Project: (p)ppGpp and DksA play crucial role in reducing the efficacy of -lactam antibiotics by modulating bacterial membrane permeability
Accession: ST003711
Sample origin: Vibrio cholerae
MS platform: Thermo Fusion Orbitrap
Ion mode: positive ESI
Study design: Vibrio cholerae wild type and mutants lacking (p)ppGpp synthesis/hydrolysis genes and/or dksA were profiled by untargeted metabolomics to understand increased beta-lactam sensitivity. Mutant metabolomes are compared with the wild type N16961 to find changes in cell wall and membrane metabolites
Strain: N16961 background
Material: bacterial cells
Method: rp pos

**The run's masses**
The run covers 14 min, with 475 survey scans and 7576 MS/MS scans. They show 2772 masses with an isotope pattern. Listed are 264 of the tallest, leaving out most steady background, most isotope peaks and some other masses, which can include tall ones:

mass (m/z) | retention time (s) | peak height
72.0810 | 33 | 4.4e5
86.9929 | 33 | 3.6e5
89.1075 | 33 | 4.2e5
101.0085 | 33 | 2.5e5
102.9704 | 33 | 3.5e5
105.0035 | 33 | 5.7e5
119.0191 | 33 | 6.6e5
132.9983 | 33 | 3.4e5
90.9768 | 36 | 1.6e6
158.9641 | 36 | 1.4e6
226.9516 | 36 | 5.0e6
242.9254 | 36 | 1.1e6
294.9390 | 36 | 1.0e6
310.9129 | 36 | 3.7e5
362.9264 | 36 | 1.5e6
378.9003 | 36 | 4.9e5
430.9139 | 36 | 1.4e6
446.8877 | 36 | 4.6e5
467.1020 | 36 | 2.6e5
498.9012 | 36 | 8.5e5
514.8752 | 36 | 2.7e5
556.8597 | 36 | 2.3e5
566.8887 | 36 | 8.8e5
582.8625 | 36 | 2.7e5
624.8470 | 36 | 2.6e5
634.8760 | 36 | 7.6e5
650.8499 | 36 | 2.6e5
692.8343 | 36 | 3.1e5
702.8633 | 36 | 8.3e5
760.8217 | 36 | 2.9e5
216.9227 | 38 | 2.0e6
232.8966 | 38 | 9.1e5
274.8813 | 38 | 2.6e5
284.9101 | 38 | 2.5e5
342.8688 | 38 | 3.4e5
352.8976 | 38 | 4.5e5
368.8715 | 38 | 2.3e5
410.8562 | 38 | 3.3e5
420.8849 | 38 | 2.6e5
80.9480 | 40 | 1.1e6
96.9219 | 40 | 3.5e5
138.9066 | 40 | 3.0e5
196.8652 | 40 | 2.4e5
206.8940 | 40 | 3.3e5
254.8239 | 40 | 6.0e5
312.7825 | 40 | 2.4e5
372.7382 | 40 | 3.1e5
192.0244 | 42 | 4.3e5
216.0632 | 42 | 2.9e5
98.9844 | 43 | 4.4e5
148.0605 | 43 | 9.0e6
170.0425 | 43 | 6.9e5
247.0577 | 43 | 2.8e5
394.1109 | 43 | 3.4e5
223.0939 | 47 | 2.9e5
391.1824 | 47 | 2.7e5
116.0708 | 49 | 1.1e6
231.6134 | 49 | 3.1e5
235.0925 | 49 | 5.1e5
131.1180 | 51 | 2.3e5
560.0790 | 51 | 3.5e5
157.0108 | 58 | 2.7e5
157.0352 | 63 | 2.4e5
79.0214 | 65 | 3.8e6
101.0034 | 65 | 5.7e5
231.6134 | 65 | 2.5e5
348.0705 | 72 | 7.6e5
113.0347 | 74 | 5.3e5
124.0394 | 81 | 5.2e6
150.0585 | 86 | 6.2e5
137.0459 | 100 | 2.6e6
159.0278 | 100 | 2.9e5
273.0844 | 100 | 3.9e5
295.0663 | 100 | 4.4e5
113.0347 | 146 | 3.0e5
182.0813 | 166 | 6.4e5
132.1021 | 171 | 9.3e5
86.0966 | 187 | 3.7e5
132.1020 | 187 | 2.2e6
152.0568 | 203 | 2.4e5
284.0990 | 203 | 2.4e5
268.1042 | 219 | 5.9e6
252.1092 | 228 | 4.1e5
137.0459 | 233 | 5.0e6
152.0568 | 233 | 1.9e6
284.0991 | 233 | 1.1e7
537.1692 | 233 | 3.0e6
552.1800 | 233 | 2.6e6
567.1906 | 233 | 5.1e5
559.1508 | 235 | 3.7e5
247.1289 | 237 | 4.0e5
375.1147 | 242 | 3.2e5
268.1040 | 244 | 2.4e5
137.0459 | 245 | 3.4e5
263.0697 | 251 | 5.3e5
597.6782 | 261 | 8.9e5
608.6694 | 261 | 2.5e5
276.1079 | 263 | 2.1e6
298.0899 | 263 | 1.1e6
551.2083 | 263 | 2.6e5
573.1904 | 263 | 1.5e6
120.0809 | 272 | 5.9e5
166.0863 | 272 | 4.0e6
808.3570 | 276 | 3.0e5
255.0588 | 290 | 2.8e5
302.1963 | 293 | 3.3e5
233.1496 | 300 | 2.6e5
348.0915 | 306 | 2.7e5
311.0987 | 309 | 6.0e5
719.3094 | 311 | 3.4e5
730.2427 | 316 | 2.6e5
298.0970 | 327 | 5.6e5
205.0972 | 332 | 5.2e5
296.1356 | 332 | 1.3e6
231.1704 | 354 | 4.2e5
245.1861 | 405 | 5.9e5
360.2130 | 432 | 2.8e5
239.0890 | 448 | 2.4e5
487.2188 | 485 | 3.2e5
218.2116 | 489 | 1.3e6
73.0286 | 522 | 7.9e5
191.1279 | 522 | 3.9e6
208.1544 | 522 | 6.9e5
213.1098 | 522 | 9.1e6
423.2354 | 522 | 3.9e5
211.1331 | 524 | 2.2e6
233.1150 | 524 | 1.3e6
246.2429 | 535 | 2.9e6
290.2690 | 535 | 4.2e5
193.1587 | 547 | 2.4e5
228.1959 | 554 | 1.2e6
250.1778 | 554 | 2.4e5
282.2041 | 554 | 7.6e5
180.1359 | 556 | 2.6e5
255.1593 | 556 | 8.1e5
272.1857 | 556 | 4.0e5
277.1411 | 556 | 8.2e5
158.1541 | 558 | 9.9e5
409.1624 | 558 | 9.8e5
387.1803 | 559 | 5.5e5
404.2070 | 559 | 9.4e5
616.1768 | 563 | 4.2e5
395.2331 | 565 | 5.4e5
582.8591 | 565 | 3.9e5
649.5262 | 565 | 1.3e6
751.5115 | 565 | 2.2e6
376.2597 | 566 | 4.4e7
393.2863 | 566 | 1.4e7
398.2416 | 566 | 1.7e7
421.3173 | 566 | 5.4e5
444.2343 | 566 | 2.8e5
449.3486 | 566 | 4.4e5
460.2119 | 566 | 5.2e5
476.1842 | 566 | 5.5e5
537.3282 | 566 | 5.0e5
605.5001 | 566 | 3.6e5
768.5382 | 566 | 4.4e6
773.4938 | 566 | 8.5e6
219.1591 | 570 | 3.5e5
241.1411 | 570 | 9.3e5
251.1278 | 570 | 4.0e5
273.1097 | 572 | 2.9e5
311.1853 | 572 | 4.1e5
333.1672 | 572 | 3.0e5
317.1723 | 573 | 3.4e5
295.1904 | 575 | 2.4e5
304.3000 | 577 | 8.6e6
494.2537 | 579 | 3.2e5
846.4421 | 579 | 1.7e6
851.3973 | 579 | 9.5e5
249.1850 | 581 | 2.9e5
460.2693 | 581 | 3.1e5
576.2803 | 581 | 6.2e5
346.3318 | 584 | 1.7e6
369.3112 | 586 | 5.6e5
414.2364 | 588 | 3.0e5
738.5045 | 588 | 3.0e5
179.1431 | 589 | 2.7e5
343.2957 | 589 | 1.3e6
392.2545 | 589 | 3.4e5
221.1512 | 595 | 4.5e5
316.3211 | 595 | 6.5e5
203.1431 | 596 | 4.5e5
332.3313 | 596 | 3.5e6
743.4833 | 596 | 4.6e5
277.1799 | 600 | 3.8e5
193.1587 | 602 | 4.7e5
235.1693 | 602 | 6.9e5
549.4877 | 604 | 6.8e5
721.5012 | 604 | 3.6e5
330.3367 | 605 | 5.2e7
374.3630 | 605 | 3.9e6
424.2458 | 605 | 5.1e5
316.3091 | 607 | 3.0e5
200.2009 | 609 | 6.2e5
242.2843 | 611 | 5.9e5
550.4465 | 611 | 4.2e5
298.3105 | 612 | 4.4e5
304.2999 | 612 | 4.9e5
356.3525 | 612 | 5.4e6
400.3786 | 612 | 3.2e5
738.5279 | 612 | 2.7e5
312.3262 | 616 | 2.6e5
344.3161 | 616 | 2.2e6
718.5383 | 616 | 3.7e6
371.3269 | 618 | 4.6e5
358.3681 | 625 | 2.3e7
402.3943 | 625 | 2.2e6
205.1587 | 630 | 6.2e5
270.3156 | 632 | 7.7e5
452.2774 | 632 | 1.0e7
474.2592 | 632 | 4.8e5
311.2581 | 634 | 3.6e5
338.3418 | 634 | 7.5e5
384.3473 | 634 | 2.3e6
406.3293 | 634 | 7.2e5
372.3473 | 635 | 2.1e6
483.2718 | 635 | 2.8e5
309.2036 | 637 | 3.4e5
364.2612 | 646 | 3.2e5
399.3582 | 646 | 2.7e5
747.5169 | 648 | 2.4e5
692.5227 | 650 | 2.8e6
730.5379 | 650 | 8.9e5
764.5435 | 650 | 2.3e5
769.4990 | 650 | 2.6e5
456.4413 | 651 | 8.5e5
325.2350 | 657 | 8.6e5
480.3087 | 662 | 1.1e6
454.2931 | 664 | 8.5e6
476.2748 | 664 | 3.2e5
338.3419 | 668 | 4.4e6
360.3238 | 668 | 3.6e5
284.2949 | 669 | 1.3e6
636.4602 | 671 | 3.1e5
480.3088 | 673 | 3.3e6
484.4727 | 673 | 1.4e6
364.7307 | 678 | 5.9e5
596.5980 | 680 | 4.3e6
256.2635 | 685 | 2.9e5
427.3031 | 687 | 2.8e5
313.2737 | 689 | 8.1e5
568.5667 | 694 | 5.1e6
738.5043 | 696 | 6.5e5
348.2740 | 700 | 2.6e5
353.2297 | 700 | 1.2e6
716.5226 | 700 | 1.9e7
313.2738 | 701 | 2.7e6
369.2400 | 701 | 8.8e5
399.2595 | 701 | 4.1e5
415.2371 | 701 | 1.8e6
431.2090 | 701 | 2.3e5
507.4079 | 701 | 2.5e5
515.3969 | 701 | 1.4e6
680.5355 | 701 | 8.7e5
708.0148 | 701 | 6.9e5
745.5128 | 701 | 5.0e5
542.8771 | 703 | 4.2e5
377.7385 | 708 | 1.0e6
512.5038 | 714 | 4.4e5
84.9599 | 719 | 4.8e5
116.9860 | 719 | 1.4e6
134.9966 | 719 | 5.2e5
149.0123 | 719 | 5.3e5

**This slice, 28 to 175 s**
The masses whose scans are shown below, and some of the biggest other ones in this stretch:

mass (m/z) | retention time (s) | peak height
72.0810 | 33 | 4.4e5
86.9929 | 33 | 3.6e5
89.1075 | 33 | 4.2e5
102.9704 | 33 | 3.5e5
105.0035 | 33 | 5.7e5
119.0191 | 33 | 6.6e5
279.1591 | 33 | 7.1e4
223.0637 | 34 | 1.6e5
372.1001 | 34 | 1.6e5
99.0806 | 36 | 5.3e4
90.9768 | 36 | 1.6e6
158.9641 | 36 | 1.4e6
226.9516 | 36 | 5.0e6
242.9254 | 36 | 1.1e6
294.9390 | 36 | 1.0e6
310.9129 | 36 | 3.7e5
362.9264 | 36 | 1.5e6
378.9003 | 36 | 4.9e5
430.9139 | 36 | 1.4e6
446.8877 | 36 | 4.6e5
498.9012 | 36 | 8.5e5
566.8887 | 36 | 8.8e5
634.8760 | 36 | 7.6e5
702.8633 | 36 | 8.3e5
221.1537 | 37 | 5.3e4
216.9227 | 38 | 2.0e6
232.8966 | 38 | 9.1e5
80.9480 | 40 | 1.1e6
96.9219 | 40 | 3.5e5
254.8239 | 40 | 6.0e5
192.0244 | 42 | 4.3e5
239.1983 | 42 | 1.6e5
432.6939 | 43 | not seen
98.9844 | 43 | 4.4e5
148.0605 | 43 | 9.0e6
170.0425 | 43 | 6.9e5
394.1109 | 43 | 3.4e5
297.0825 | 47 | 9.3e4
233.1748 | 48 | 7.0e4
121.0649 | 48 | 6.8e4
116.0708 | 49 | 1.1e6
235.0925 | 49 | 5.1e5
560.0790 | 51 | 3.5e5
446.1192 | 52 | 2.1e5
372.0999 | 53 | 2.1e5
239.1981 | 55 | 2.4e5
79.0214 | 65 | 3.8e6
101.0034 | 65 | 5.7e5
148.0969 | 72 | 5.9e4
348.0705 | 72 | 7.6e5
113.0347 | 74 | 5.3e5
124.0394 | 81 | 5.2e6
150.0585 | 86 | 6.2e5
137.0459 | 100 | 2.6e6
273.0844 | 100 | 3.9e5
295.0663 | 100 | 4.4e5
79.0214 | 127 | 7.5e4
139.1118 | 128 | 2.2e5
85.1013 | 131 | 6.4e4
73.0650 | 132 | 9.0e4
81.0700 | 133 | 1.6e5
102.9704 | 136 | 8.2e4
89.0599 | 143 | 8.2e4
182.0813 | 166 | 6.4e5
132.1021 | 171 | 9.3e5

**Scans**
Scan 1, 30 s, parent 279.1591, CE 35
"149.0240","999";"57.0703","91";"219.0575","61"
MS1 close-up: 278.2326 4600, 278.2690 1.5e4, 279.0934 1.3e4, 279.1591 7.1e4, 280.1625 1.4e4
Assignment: [M+H]+ of C16H22O4; probably Dibutyl phthalate, CCCCOC(=O)c1ccccc1C(=O)OCCCC or a near isomer. Class: Benzene and substituted derivatives.
Assigned peaks:
- 57.0703 C4H9+
- 149.0240 C8H5O3+

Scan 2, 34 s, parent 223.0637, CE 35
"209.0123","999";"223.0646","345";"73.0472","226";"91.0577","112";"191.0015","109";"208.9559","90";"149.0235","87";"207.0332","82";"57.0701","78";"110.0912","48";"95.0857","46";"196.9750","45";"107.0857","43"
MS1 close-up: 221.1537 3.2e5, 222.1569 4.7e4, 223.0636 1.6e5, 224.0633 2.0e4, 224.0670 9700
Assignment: Reads as metal adduct ion.

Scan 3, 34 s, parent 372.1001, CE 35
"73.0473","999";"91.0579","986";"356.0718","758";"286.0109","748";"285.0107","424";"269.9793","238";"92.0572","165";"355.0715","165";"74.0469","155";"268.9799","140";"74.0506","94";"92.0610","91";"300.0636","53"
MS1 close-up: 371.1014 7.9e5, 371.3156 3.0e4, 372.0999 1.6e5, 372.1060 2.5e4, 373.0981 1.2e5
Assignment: Reads as metal adduct ion. This scan alone may not settle the call.

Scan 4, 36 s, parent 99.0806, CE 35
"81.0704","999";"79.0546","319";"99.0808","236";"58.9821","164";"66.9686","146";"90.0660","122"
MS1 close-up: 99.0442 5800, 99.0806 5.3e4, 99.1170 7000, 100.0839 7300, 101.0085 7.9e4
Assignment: C6H11O+; most likely C6H10O as [M+H]+. No structure assigned.
Assigned peaks:
- 81.0704 C6H9+ loss of H2O
- 99.0808 precursor
Possible structures for C6H10O [M+H]+ (probability):
- Cyclohexanone, O=C1CCCCC1, p=33%
- 1-methylcyclopent-3-en-1-ol, CC1(O)CC=CC1, p=4%
- 1-methyl-2-methylidenecyclobutan-1-ol, C=C1CCC1(C)O, p=3%
- not listed, p=60%

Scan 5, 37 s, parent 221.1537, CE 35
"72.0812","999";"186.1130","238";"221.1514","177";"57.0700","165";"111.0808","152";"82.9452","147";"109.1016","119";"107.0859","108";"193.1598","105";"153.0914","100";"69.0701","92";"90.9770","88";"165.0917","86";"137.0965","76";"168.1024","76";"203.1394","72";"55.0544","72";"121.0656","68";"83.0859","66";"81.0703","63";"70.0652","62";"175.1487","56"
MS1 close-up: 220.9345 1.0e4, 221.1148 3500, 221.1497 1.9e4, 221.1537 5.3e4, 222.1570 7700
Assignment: Composition C14H21O2+; not identified further. This scan alone may not settle the call.

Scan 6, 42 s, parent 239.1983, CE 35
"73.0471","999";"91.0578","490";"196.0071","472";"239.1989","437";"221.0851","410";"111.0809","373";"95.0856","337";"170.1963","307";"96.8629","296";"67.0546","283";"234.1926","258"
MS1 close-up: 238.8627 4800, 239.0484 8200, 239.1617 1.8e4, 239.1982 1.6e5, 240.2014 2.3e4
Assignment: Reads as siloxane background ion. This scan alone may not settle the call.

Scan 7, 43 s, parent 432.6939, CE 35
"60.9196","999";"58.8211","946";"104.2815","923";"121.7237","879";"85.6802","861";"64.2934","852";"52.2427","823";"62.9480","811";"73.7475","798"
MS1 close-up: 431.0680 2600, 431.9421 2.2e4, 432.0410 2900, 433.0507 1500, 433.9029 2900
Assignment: Reads as inorganic or metal-containing ion. This scan alone may not settle the call.

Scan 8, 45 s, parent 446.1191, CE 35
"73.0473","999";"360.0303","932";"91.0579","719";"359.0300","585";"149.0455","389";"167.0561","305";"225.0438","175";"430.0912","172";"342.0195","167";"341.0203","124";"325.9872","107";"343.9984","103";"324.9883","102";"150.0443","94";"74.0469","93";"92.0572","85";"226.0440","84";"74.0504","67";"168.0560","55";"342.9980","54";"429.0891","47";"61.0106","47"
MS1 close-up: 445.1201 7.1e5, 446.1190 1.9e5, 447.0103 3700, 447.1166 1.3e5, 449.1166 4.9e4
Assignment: Reads as siloxane background ion.

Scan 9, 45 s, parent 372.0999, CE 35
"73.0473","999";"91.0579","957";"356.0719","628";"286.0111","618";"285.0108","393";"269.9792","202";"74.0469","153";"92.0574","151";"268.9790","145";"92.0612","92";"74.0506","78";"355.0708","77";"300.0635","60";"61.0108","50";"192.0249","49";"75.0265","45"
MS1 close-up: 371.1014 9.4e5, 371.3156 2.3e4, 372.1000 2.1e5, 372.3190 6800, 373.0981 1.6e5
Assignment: Reads as metal adduct ion. This scan alone may not settle the call.

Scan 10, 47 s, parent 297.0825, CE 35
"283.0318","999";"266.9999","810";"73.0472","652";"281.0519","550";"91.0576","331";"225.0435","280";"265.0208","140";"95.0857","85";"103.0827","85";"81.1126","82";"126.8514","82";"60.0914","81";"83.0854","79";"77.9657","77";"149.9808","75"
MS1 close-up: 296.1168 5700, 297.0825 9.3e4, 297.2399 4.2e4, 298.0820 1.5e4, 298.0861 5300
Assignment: Low-mass fragments fit 95.0857 C7H11+, 83.0854 C6H11+.

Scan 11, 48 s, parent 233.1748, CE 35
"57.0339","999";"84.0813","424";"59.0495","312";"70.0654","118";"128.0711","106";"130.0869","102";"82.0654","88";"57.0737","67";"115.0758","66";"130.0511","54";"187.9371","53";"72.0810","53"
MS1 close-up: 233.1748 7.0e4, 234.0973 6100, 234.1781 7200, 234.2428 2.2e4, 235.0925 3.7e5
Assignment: Low-mass fragments fit 115.0758 C6H11O2+, 84.0813 C5H10N+, 82.0654 C5H8N+, 72.0810 C4H10N+, 70.0654 C4H8N+, 59.0495 C3H7O+, 57.0339 C3H5O+. Commonly read as 84.0813 (lysine or pipecolate immonium), though other structures fit.

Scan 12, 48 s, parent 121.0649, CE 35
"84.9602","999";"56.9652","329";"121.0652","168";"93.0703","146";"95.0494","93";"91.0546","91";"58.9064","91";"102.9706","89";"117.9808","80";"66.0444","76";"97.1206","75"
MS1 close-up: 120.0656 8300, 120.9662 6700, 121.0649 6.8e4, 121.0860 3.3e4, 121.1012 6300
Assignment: Ion formula probably C8H9O+. This spectrum alone may not be enough to confirm it. Much of the strong signal is not assigned to this ion.

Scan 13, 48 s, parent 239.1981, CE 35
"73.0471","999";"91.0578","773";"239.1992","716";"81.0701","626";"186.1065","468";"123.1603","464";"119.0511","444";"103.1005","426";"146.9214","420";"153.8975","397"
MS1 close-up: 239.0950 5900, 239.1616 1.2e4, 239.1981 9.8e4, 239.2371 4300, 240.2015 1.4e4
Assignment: Reads as siloxane background ion. This scan alone may not settle the call.

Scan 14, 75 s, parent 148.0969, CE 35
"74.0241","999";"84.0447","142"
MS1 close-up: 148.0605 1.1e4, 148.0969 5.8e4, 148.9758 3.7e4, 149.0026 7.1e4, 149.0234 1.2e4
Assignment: Composition C6H14NO3+; not identified further.
Assigned peaks:
- 74.0241 C2H4NO2+ loss of C4H10O
- 84.0447 C4H6NO+

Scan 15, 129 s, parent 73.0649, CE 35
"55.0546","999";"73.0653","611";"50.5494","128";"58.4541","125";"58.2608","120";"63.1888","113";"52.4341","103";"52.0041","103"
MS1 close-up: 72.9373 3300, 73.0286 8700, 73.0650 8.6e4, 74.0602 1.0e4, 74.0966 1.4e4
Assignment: Ion formula probably C4H9O+.
Assigned peaks:
- 55.0546 C4H7+ loss of H2O
- 73.0653 precursor
Possible structures for C4H8O [M+H]+ (probability):
- 2-methylpropanal, CC(C)C=O, p=14%
- Butanone, CCC(C)=O, p=7%
- Butanal, CCCC=O, p=4%
- not listed, p=75%

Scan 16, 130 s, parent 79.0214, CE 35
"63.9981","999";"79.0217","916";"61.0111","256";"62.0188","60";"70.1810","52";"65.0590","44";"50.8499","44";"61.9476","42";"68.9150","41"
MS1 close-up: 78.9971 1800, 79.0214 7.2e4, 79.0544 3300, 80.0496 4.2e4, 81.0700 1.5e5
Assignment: Composition C2H7OS+; not identified further. This scan alone may not settle the call.
Assigned peaks:
- 61.0111 C2H5S+ loss of H2O
- 79.0217 precursor
Possible structures for C2H6OS [M+H]+ (probability):
- Dimethyl sulfoxide, C[S+](C)[O-], p=19%
- 2-Mercaptoethanol, OCCS, p=4%
- not listed, p=77%

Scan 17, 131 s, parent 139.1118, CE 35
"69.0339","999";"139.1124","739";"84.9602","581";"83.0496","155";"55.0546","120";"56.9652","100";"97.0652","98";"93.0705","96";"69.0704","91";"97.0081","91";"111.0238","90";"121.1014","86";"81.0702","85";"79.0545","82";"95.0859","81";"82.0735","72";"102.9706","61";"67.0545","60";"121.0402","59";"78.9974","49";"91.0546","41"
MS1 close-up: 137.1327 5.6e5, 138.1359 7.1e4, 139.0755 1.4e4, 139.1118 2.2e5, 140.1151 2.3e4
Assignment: C9H15O+; most likely C9H14O as [M+H]+. No structure assigned. Class: Organooxygen compounds.
Assigned peaks:
- 55.0546 C4H7+ loss of C5H8O
- 67.0545 C5H7+ loss of C4H8O
- 69.0339 C4H5O+ loss of C5H10
- 69.0704 C5H9+ loss of C4H6O
- 79.0545 C6H7+ loss of C3H8O
- 81.0702 C6H9+ loss of C3H6O
- 83.0496 C5H7O+ loss of C4H8
- 91.0546 C7H7+
- 93.0705 C7H9+ loss of C2H6O
- 95.0859 C7H11+ loss of C2H4O
- 97.0652 C6H9O+ loss of C3H6
- 121.1014 C9H13+ loss of H2O
- 139.1124 precursor
Possible structures for C9H14O [M+H]+ (probability):
- Isophorone, CC1=CC(=O)CC(C)(C)C1, p=49%
- 3,4,5-trimethylcyclohex-2-en-1-one, CC1=CC(=O)CC(C)C1C, p=9%
- 3,5-dimethylcyclohept-2-en-1-one, CC1=CC(=O)CCC(C)C1, p=5%
- 5-ethyl-3-methylcyclohex-2-en-1-one, CCC1CC(=O)C=C(C)C1, p=5%
- not listed, p=32%

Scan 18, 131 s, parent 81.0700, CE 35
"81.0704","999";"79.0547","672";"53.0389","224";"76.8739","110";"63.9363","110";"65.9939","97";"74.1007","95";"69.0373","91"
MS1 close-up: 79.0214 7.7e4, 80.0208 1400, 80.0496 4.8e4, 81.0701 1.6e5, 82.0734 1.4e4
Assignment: Composition C6H9+; not identified further. This scan alone may not settle the call.

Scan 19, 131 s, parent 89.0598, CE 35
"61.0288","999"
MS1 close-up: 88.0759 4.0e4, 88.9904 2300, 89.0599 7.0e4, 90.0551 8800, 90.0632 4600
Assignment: Tentatively Ethyl acetate, CCOC(C)=O (C4H8O2, [M+H]+). This scan alone may not settle the call.
Assigned peaks:
- 61.0288 C2H5O2+ loss of C2H4
Possible structures for C4H8O2 [M+H]+ (probability):
- Ethyl acetate, CCOC(C)=O, p=54%
- Isopropyl formate, CC(C)OC=O, p=9%
- not listed, p=37%

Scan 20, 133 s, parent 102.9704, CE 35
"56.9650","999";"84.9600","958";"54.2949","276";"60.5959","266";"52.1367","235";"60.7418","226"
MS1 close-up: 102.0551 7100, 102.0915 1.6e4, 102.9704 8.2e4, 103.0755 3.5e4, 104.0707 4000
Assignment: Reads as inorganic or metal-containing ion.

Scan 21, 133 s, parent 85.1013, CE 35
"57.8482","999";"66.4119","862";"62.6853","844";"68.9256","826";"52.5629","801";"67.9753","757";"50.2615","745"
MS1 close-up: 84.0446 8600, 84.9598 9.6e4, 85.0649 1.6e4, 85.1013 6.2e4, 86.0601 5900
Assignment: Ion formula probably C6H13+. This scan alone may not settle the call. Much of the strong signal is not assigned to this ion. The spectrum may be mixed.

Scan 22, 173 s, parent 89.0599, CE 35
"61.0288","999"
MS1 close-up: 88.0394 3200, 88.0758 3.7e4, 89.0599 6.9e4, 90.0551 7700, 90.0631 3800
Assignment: Composition C4H9O2+; not identified further. This scan alone may not settle the call.
Assigned peaks:
- 61.0288 C2H5O2+ loss of C2H4
Possible structures for C4H8O2 [M+H]+ (probability):
- Ethyl acetate, CCOC(C)=O, p=27%
- not listed, p=73%

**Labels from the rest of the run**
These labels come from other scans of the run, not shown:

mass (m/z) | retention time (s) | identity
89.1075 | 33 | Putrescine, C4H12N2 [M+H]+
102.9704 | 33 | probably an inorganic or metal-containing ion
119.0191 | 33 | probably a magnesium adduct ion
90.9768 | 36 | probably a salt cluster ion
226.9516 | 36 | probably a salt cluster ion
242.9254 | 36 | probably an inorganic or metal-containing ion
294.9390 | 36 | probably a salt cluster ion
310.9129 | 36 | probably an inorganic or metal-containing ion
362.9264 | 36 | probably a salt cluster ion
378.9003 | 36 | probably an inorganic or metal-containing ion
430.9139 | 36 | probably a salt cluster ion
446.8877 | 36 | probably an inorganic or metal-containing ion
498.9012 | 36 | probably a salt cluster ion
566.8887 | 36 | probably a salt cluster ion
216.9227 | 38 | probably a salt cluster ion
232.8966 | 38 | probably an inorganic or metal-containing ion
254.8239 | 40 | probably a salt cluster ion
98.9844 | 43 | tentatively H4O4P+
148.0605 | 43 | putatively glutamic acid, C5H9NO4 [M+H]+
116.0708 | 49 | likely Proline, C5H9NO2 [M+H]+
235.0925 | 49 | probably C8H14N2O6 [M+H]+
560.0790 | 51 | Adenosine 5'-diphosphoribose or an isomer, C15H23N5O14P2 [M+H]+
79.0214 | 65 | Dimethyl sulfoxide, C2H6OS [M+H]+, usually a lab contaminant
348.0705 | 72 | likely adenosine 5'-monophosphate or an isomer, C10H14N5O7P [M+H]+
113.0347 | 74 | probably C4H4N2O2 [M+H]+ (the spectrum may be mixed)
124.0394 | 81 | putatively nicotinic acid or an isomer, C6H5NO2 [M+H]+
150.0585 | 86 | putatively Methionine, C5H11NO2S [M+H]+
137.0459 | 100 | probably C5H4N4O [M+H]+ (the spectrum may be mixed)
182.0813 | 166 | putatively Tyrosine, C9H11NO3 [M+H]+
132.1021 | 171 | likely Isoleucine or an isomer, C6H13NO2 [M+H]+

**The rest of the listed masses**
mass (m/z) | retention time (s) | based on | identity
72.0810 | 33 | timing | probably [M+H-NH3]+ of the molecule that gives 89.1075 (Putrescine)
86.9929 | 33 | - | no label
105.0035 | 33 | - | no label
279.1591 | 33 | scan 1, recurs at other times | likely Dibutyl phthalate or an isomer, C16H22O4 [M+H]+, usually a lab contaminant (perhaps background, or a peak's tail)
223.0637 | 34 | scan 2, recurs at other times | probably a metal adduct ion (perhaps background, or a peak's tail)
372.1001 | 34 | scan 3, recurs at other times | probably a metal adduct ion (perhaps background, or a peak's tail)
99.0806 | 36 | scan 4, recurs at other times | probably C6H10O [M+H]+ (perhaps background, or a peak's tail)
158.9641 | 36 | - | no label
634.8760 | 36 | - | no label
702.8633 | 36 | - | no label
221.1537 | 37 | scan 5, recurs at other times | probably C14H21O2+ (perhaps background, or a peak's tail)
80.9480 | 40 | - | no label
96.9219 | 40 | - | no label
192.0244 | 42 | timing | probably [M+2Na-H]+ of the molecule that gives 148.0605 (putatively glutamic acid)
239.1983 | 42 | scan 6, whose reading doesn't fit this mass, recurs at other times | no label (perhaps background, or a peak's tail)
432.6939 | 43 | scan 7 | probably an inorganic or metal-containing ion (not in the survey scan, so doubtful)
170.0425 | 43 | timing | probably [M+Na]+ of the molecule that gives 148.0605 (putatively glutamic acid)
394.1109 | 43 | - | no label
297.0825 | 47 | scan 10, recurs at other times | no label (perhaps background, or a peak's tail)
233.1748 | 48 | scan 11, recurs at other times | no label (perhaps background, or a peak's tail)
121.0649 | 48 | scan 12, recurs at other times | tentatively C8H9O+ (the spectrum may be mixed) (perhaps background, or a peak's tail)
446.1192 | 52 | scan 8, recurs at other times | probably a siloxane background ion (perhaps background, or a peak's tail)
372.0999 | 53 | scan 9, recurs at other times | probably a metal adduct ion (perhaps background, or a peak's tail)
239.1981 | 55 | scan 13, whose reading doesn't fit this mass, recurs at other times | no label (perhaps background, or a peak's tail)
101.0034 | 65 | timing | probably [M+Na]+ of the molecule that gives 79.0214 (Dimethyl sulfoxide), usually a lab contaminant
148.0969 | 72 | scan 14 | C6H14NO3+
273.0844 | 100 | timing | probably [2M+H]+ of the molecule that gives 137.0459 (C5H4N4O)
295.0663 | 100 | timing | probably [2M+Na]+ of the molecule that gives 137.0459 (C5H4N4O)
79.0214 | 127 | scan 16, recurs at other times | probably C2H7OS+ (perhaps background, or a peak's tail)
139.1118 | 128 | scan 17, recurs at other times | probably C9H14O [M+H]+ (perhaps background, or a peak's tail)
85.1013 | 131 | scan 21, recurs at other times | tentatively C6H13+ (the spectrum may be mixed) (perhaps background, or a peak's tail)
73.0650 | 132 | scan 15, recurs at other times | tentatively C4H9O+ (perhaps background, or a peak's tail)
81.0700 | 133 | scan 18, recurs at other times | probably C6H9+ (perhaps background, or a peak's tail)
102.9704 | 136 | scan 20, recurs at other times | probably an inorganic or metal-containing ion (perhaps background, or a peak's tail)
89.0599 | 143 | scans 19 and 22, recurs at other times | tentatively Ethyl acetate, C4H8O2 [M+H]+, usually a lab contaminant (perhaps background, or a peak's tail)

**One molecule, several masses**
- At 33 s, 2 masses probably come from one molecule, Putrescine (C4H12N2): 89.1075 [M+H]+ and 72.0810 [M+H-NH3]+.
- At 43 s, 3 masses probably come from one molecule, putatively glutamic acid (C5H9NO4): 148.0605 [M+H]+, 170.0425 [M+Na]+ and 192.0244 [M+2Na-H]+.
- At 65 s, 2 masses probably come from one molecule, Dimethyl sulfoxide (C2H6OS), usually a lab contaminant: 79.0214 [M+H]+ and 101.0034 [M+Na]+.
- At 100 s, 3 masses probably come from one molecule, C5H4N4O: 137.0459 [M+H]+, 273.0844 [2M+H]+ and 295.0663 [2M+Na]+.